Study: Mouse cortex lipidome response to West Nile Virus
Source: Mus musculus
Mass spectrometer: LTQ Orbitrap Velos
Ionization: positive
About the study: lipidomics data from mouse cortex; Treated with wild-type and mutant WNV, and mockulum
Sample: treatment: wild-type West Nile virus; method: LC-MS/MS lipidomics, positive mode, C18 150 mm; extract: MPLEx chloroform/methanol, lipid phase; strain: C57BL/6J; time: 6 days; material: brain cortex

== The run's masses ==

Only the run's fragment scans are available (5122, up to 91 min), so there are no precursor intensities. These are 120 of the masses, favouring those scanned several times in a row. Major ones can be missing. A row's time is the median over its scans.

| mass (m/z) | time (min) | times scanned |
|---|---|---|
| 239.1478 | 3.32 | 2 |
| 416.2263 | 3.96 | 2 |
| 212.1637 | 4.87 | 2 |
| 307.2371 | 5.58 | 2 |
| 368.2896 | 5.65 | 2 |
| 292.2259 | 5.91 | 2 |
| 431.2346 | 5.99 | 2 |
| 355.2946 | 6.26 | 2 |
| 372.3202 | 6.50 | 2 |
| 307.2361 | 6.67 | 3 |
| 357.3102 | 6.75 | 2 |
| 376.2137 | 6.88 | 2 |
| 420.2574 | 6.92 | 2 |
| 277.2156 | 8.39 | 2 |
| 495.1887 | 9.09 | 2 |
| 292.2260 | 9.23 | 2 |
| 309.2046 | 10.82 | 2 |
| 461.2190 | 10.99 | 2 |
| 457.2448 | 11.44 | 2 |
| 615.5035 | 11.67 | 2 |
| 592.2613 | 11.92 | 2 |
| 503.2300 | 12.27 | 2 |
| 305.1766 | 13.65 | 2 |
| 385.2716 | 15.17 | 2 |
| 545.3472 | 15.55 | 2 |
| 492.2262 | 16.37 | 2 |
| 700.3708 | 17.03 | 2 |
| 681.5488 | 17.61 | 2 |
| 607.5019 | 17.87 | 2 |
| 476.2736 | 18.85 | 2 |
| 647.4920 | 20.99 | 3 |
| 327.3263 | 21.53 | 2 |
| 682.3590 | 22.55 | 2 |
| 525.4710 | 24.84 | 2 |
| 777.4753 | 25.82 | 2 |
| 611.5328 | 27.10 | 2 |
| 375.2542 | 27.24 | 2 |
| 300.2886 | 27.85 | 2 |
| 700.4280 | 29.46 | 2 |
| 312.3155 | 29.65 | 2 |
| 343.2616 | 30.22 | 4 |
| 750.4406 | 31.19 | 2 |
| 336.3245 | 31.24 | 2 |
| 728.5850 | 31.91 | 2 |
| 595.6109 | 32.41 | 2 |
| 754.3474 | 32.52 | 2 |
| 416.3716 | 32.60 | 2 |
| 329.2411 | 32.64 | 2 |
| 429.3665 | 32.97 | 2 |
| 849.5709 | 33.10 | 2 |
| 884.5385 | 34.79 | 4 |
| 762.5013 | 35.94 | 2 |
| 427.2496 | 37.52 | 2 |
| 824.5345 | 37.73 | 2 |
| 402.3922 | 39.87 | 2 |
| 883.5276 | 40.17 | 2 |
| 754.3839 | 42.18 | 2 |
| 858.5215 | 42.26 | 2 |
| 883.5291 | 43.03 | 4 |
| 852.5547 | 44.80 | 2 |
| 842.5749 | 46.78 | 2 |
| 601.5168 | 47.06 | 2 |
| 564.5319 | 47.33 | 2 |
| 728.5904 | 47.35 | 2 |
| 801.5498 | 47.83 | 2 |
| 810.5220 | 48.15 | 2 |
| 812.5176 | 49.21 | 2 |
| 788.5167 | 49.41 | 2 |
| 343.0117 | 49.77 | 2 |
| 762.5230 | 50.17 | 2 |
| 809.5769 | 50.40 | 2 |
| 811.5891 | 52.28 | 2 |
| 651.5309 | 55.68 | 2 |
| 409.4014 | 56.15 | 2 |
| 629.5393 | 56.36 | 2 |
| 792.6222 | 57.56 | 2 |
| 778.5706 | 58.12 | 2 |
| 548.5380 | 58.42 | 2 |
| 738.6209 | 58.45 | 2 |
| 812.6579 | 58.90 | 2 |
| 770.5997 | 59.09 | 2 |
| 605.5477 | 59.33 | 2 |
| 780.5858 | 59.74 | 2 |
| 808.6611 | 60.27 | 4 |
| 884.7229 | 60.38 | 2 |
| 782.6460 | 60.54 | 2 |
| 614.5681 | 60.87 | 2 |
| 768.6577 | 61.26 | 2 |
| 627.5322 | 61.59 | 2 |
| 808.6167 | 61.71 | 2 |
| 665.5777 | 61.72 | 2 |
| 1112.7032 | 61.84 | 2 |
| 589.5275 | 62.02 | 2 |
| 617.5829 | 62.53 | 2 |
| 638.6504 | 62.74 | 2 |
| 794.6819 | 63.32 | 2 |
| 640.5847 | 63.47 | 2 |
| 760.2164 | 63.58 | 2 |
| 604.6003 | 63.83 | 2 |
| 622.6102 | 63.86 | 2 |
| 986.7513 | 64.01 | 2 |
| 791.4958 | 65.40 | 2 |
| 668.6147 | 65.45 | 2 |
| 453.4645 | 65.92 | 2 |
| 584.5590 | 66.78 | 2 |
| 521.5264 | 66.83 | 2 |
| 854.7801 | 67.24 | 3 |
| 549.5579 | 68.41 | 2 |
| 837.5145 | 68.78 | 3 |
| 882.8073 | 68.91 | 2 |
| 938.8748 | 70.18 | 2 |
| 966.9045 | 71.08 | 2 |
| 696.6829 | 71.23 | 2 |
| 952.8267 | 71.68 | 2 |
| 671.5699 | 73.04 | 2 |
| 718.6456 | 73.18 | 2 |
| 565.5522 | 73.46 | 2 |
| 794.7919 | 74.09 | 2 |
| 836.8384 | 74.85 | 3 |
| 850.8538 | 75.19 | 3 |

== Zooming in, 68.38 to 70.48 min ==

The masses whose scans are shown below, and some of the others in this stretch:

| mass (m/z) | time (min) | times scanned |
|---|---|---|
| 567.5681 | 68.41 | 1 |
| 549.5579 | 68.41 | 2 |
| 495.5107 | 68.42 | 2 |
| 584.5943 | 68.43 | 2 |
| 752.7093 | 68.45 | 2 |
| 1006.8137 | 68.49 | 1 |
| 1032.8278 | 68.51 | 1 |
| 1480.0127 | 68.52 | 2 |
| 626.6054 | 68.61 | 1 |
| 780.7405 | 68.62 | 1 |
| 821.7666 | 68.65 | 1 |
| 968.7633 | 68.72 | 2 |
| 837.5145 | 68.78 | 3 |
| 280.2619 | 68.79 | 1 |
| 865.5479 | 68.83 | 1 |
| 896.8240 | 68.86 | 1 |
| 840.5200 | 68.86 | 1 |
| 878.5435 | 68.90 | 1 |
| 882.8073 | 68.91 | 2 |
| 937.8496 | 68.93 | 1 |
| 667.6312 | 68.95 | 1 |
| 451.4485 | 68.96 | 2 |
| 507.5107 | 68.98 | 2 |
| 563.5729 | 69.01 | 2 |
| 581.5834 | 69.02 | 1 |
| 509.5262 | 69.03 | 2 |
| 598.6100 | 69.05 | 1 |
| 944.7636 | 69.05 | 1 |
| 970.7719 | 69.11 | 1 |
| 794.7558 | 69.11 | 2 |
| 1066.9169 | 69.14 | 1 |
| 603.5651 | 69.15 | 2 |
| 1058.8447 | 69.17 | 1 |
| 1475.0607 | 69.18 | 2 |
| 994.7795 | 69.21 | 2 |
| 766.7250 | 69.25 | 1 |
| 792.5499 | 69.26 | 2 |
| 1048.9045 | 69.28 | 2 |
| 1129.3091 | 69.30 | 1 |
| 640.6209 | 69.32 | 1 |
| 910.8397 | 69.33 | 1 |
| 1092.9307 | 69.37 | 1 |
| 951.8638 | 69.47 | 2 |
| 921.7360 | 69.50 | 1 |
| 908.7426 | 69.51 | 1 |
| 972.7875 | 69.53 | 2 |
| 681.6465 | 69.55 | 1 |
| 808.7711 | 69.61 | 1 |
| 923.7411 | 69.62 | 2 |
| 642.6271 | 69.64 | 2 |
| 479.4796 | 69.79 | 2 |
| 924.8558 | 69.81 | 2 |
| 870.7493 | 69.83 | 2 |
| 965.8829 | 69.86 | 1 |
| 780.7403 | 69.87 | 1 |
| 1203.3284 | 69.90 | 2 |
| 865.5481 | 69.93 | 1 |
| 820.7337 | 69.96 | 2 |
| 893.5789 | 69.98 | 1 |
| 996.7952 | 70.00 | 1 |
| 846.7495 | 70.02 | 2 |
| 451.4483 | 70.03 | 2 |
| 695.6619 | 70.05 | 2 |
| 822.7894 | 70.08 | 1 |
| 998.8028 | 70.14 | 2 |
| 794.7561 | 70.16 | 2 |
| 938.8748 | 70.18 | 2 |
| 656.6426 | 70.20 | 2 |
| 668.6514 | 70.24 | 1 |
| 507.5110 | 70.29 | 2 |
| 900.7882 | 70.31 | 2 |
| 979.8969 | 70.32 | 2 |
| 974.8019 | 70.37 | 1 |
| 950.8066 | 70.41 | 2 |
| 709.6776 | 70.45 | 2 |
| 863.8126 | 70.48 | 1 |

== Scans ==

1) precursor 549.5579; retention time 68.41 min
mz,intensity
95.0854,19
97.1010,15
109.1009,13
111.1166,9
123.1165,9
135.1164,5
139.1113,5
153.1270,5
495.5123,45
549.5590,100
Ion formula probably C37H73O2+. This ion alone may not settle the call.
Fragment ions:
- 95.0854 C7H11+
- 97.1010 C7H13+
- 109.1009 C8H13+
- 111.1166 C8H15+
- 123.1165 C9H15+
- 135.1164 C10H15+
- 139.1113 C9H15O+
- 153.1270 C10H17O+
- 495.5123 C33H67O2+ (loss of C4H6)
- 549.5590 C37H73O2+ precursor

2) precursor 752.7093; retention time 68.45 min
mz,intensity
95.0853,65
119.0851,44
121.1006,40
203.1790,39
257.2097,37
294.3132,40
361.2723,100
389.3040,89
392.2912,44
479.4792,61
Ion formula probably C47H94NO5+.
Fragment ions:
- 95.0853 C7H11+
- 119.0851 C9H11+
- 121.1006 C9H13+
- 203.1790 C15H23+
- 257.2097 C15H29O3+
- 361.2723 C23H37O3+
- 389.3040 C25H41O3+
- 479.4792 C32H63O2+

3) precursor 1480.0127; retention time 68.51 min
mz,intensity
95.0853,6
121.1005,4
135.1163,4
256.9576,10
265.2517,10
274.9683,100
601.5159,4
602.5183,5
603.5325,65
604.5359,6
Ion C81H150NaO17P2+, likely [M+Na]+ of C81H150O17P2; structure open.
Fragment ions:
- 95.0853 C7H11+
- 256.9576 C3H8NaO8P2+
- 265.2517 C18H33O+
- 274.9683 C3H10NaO9P2+

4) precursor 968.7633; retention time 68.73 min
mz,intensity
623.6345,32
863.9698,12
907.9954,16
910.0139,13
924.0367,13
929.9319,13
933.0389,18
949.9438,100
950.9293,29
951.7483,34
Ion formula probably C63H102NO6+.

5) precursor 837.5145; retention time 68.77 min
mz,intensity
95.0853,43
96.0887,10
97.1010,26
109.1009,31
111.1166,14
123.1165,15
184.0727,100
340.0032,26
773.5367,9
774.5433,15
Fragments with one fitting formula: 123.1165 C9H15+, 111.1166 C8H15+, 109.1009 C8H13+, 97.1010 C7H13+, 95.0853 C7H11+. Formula: undetermined. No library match.

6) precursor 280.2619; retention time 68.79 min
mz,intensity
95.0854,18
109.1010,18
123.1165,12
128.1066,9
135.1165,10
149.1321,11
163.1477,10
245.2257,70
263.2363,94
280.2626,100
Likely the lipid FA 18:2 amide (C18H33NO, [M+H]+).
Fragment ions:
- 95.0854 C7H11+ (loss of C11H23NO)
- 109.1010 C8H13+ (loss of C10H21NO)
- 123.1165 C9H15+ (loss of C9H19NO)
- 128.1066 C7H14NO+ (loss of C11H20)
- 135.1165 C10H15+ (loss of C8H19NO)
- 149.1321 C11H17+ (loss of C7H17NO)
- 163.1477 C12H19+ (loss of C6H15NO)
- 245.2257 C18H29+ (loss of H2O + NH3)
- 263.2363 C18H31O+ (loss of NH3)
- 280.2626 C18H34NO+ precursor

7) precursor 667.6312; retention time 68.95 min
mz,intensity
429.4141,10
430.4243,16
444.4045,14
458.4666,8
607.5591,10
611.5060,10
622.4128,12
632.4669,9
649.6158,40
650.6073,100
Ion formula C41H83N2O4+; adduct and structure open.
Fragment ions:
- 430.4243 C26H56NO3+
- 444.4045 C26H54NO4+
- 650.6073 C41H80NO4+ (loss of NH3)

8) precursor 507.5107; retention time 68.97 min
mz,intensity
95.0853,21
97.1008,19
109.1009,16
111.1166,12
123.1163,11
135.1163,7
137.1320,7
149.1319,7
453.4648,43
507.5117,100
Ion formula probably C34H67O2+.
Fragment ions:
- 95.0853 C7H11+
- 97.1008 C7H13+
- 109.1009 C8H13+
- 111.1166 C8H15+
- 123.1163 C9H15+
- 135.1163 C10H15+
- 137.1320 C10H17+
- 149.1319 C11H17+
- 453.4648 C30H61O2+ (loss of C4H6)
- 507.5117 C34H67O2+ precursor

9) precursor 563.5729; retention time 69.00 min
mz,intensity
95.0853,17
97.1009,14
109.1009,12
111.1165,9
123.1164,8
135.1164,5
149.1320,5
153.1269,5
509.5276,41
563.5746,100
Ion formula probably C38H75O2+. This ion alone may not settle the call.
Fragment ions:
- 95.0853 C7H11+
- 97.1009 C7H13+
- 109.1009 C8H13+
- 111.1165 C8H15+
- 123.1164 C9H15+
- 135.1164 C10H15+
- 149.1320 C11H17+
- 153.1269 C10H17O+
- 509.5276 C34H69O2+ (loss of C4H6)
- 563.5746 C38H75O2+ precursor

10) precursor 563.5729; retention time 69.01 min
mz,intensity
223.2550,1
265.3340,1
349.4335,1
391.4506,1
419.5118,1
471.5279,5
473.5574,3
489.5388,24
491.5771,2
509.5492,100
Ion formula probably C38H75O2+. This ion alone may not settle the call.

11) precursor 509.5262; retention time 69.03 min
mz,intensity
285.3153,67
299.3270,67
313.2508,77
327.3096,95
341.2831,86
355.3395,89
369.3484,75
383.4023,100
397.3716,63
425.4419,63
Ion formula probably C34H69O2+. A better scan would help confirm this. Some main peaks are unassigned, so the spectrum may be mixed.

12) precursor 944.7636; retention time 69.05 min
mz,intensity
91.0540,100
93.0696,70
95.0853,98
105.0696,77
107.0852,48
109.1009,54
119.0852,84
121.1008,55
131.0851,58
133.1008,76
Ion C61H102NO6+, likely [M+NH4]+ of C61H98O6; structure open. Likely class: Glycerolipids.
Fragment ions:
- 91.0540 C7H7+
- 93.0696 C7H9+
- 95.0853 C7H11+
- 105.0696 C8H9+
- 107.0852 C8H11+
- 109.1009 C8H13+
- 119.0852 C9H11+
- 121.1008 C9H13+
- 131.0851 C10H11+
- 133.1008 C10H13+

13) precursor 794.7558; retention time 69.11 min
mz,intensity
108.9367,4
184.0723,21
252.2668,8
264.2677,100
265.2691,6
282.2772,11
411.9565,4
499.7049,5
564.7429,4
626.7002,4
Ion formula probably C50H100NO5+. A better scan would help confirm this.
Fragment ions:
- 252.2668 C17H34N+
- 264.2677 C18H34N+
- 282.2772 C18H36NO+

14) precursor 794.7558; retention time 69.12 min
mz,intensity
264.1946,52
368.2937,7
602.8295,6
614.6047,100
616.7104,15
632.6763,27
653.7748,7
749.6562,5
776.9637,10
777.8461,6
Ion formula C50H100NO5+; adduct and structure open.
Fragment ions:
- 264.1946 C16H26NO2+
- 614.6047 C38H80NO4+ (loss of C12H20O)

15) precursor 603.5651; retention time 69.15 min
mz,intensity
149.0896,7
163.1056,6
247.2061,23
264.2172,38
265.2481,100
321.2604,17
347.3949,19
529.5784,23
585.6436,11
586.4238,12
Ion formula probably C38H76NaO3+. This ion alone may not settle the call.

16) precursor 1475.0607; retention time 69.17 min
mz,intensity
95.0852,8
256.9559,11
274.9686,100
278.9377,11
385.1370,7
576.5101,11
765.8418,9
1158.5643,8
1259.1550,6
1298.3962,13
Ion formula probably C81H154NO17P2+.
Fragment ions:
- 95.0852 C7H11+
- 256.9559 C4H4NO10P+•
- 385.1370 C11H31O10P2+

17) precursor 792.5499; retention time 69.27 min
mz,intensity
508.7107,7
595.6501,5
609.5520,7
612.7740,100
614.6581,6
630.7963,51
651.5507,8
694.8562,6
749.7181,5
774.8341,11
Ion formula C45H79NO8P+; adduct and structure open. A better scan would help confirm this.

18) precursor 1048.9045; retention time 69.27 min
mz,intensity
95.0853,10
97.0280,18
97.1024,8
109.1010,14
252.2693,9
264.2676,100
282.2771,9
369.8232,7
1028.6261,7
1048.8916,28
Fragments with one fitting formula: 109.1010 C8H13+, 95.0853 C7H11+. Formula: undetermined. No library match.

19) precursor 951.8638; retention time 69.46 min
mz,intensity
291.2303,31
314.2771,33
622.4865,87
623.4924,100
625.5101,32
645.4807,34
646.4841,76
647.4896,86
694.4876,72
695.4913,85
Formula: undetermined. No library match.

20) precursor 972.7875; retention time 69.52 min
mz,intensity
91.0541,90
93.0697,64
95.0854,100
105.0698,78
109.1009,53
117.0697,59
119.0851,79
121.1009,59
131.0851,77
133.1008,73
Fragments with one fitting formula: 133.1008 C10H13+, 131.0851 C10H11+, 121.1009 C9H13+, 119.0851 C9H11+, 117.0697 C9H9+, 109.1009 C8H13+, 105.0698 C8H9+, 95.0854 C7H11+, 93.0697 C7H9+, 91.0541 C7H7+. Formula: undetermined. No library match.

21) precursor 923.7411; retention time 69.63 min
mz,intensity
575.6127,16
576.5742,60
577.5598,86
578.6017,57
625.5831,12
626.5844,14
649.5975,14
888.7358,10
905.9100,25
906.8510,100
Ion formula probably C57H104KO6+. A better scan would help confirm this.

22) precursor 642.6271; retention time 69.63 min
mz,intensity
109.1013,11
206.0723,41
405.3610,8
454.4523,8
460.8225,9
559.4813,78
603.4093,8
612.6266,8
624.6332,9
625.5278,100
Ion formula probably C40H82NO4+. What was isolated is the M+2 isotope of that ion.

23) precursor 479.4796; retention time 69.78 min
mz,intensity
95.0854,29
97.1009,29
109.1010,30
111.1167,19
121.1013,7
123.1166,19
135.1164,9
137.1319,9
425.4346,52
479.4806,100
Ion formula probably C32H63O2+.
Fragment ions:
- 95.0854 C7H11+
- 97.1009 C7H13+
- 109.1010 C8H13+
- 111.1167 C8H15+
- 121.1013 C9H13+
- 123.1166 C9H15+
- 135.1164 C10H15+
- 137.1319 C10H17+
- 425.4346 C28H57O2+ (loss of C4H6)
- 479.4806 C32H63O2+ precursor

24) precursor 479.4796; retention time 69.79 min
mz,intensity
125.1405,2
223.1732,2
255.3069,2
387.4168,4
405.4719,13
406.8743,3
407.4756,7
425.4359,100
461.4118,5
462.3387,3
Ion formula probably C32H63O2+.
Fragment ions:
- 425.4359 C28H57O2+ (loss of C4H6)

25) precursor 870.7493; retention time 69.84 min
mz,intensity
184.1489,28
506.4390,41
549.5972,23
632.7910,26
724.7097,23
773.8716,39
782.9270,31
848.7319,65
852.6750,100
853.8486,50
Ion formula probably C55H100NO6+.

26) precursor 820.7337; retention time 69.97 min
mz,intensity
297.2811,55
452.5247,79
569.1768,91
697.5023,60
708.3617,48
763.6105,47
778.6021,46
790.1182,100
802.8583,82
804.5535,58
Ion formula C51H98NO6+; adduct and structure open. A better scan would help confirm this.

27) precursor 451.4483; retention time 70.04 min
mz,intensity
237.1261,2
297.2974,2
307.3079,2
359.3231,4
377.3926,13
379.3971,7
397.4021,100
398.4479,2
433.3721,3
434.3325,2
Formula candidates: C30H59O2+, score 0.31. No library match.

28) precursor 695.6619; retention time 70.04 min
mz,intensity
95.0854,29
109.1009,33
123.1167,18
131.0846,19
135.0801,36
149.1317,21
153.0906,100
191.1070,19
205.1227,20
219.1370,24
Formula candidates: C43H87N2O4+, score 0.59. Assuming C43H87N2O4+: peaks explained: 219.1370 C14H19O2+, 205.1227 C13H17O2+, 191.1070 C12H15O2+, 153.0906 C9H13O2+, 149.1317 C11H17+, 135.0801 C9H11O+, 131.0846 C10H11+, 123.1167 C9H15+, 109.1009 C8H13+, 95.0854 C7H11+. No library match.

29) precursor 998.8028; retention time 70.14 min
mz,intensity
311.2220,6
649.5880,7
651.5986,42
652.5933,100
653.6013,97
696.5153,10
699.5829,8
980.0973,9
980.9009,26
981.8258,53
Ion formula probably C65H106NO6+.

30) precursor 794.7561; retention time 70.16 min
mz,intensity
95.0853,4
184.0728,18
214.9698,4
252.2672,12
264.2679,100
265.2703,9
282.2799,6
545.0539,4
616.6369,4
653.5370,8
Ion C50H100NO5+, likely [M+H]+ of C50H99NO5; structure open.
Structure candidates for C50H99NO5 [M+H]+, most likely first:
- CCCCCCCCCCCCCC=CC(O)C(CO)NC(=O)CCCCCCCCCCCCCCCOCCCCCCCCCCCCCCCCO, p=0.17
- CCCCCCCCCCCCCC=CC(O)C(CO)NC(=O)CCCCCCCCCCCCCCCCCCCCCCCCCCCCCOCCO (in silico), p=0.04
- other, p=0.79
Fragment ions:
- 252.2672 C17H34N+
- 264.2679 C18H34N+
- 616.6369 C42H82NO+ (loss of C8H18O4)

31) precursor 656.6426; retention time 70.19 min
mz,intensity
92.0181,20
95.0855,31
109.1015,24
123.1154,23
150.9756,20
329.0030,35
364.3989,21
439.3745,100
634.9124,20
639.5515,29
Fragments with one fitting formula: 109.1015 C8H13+, 95.0855 C7H11+. Formula: undetermined. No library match.

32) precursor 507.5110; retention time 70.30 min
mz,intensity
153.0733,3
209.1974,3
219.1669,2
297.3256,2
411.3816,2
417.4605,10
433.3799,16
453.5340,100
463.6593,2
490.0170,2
Ion formula probably C34H67O2+. A better scan would help confirm this. Some main peaks are unassigned, so the spectrum may be mixed.

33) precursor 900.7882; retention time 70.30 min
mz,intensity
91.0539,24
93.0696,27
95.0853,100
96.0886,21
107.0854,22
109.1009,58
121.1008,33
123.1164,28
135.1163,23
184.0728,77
Fragments with one fitting formula: 135.1163 C10H15+, 123.1164 C9H15+, 121.1008 C9H13+, 109.1009 C8H13+, 107.0854 C8H11+, 95.0853 C7H11+, 93.0696 C7H9+, 91.0539 C7H7+. Formula: undetermined. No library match.

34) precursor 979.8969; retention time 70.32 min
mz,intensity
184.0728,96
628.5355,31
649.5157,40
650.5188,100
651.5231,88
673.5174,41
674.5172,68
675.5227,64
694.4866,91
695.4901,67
Formula: undetermined. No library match.

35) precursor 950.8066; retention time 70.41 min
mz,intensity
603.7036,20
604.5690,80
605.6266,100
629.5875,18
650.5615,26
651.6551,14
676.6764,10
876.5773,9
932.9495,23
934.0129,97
Ion formula probably C61H106NO6+. What was isolated is the M+2 isotope of that ion.

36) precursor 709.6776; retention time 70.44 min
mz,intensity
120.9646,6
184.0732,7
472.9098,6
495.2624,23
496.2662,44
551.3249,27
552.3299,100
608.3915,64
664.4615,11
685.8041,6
Ion formula probably C44H89N2O4+. This ion alone may not settle the call. Some main peaks are unassigned, so the spectrum may be mixed.

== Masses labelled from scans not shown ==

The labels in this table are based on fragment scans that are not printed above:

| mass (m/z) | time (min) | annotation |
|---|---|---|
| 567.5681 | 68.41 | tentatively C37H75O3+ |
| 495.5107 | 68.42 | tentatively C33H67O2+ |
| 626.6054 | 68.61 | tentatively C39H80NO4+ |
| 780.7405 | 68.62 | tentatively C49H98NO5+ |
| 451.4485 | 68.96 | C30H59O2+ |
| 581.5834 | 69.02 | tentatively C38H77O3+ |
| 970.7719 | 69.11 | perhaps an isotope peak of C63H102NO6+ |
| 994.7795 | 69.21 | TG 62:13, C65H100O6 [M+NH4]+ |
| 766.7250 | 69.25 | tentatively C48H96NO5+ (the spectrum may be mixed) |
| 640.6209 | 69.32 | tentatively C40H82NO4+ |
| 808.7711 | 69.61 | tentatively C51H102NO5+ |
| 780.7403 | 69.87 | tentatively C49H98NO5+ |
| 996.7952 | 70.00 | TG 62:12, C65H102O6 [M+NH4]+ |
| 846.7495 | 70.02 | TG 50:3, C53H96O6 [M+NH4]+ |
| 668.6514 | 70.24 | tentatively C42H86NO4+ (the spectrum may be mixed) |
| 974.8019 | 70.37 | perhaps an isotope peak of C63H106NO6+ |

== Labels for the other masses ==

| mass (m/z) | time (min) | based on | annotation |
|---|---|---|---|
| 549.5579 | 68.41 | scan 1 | tentatively C37H73O2+ |
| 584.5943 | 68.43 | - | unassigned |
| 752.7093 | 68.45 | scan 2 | tentatively C47H94NO5+ |
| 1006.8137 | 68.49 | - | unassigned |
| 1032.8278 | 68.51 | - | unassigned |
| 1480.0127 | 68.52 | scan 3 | probably C81H150O17P2 [M+Na]+ |
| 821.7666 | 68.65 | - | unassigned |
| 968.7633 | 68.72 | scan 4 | tentatively C63H102NO6+ |
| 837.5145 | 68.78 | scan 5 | unassigned |
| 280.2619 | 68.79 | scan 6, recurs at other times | likely FA 18:2 amide, C18H33NO [M+H]+ (perhaps background, or a peak's tail) |
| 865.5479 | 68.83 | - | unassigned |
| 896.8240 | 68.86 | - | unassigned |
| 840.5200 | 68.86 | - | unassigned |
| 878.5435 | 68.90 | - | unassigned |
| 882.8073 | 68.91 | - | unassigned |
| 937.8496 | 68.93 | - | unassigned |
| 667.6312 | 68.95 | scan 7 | C41H83N2O4+ |
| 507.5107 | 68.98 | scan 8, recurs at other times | tentatively C34H67O2+ (perhaps background, or a peak's tail) |
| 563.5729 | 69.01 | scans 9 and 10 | tentatively C38H75O2+ |
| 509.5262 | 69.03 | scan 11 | tentatively C34H69O2+ (the spectrum may be mixed) |
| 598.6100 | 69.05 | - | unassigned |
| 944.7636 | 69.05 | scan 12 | probably C61H98O6 [M+NH4]+ |
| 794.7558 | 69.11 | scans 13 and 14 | tentatively C50H100NO5+ |
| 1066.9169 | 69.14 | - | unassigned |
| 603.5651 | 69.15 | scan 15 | tentatively C38H76NaO3+ |
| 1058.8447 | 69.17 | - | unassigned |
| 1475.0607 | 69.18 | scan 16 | tentatively C81H154NO17P2+ |
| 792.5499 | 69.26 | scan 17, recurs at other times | probably C45H79NO8P+ (perhaps background, or a peak's tail) |
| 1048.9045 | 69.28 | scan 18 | unassigned |
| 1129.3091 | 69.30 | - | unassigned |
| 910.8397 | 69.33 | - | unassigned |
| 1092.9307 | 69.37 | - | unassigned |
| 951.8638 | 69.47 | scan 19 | unassigned |
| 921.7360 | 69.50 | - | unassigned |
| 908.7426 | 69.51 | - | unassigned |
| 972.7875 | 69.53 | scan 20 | unassigned |
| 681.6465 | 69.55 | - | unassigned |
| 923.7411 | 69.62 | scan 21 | tentatively C57H104KO6+ |
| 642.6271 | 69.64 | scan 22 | perhaps an isotope peak of C40H82NO4+ |
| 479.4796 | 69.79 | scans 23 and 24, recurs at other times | tentatively C32H63O2+ (perhaps background, or a peak's tail) |
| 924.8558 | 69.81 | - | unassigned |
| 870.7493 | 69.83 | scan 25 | tentatively C55H100NO6+ |
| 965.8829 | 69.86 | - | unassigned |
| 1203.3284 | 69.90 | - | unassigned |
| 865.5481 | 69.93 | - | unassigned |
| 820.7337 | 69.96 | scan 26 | probably C51H98NO6+ |
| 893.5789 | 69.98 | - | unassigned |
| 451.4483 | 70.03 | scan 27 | unassigned |
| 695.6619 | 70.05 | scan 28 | unassigned |
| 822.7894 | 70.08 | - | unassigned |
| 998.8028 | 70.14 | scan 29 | perhaps an isotope peak of C65H106NO6+ |
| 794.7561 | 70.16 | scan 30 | probably C50H99NO5 [M+H]+ |
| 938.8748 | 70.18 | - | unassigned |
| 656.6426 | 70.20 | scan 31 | unassigned |
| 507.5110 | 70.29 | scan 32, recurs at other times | tentatively C34H67O2+ (the spectrum may be mixed) (perhaps background, or a peak's tail) |
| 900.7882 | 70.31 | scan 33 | unassigned |
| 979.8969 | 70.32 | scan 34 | unassigned |
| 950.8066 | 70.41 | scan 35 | perhaps an isotope peak of C61H106NO6+ |
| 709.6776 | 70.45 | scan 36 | tentatively C44H89N2O4+ (the spectrum may be mixed) |
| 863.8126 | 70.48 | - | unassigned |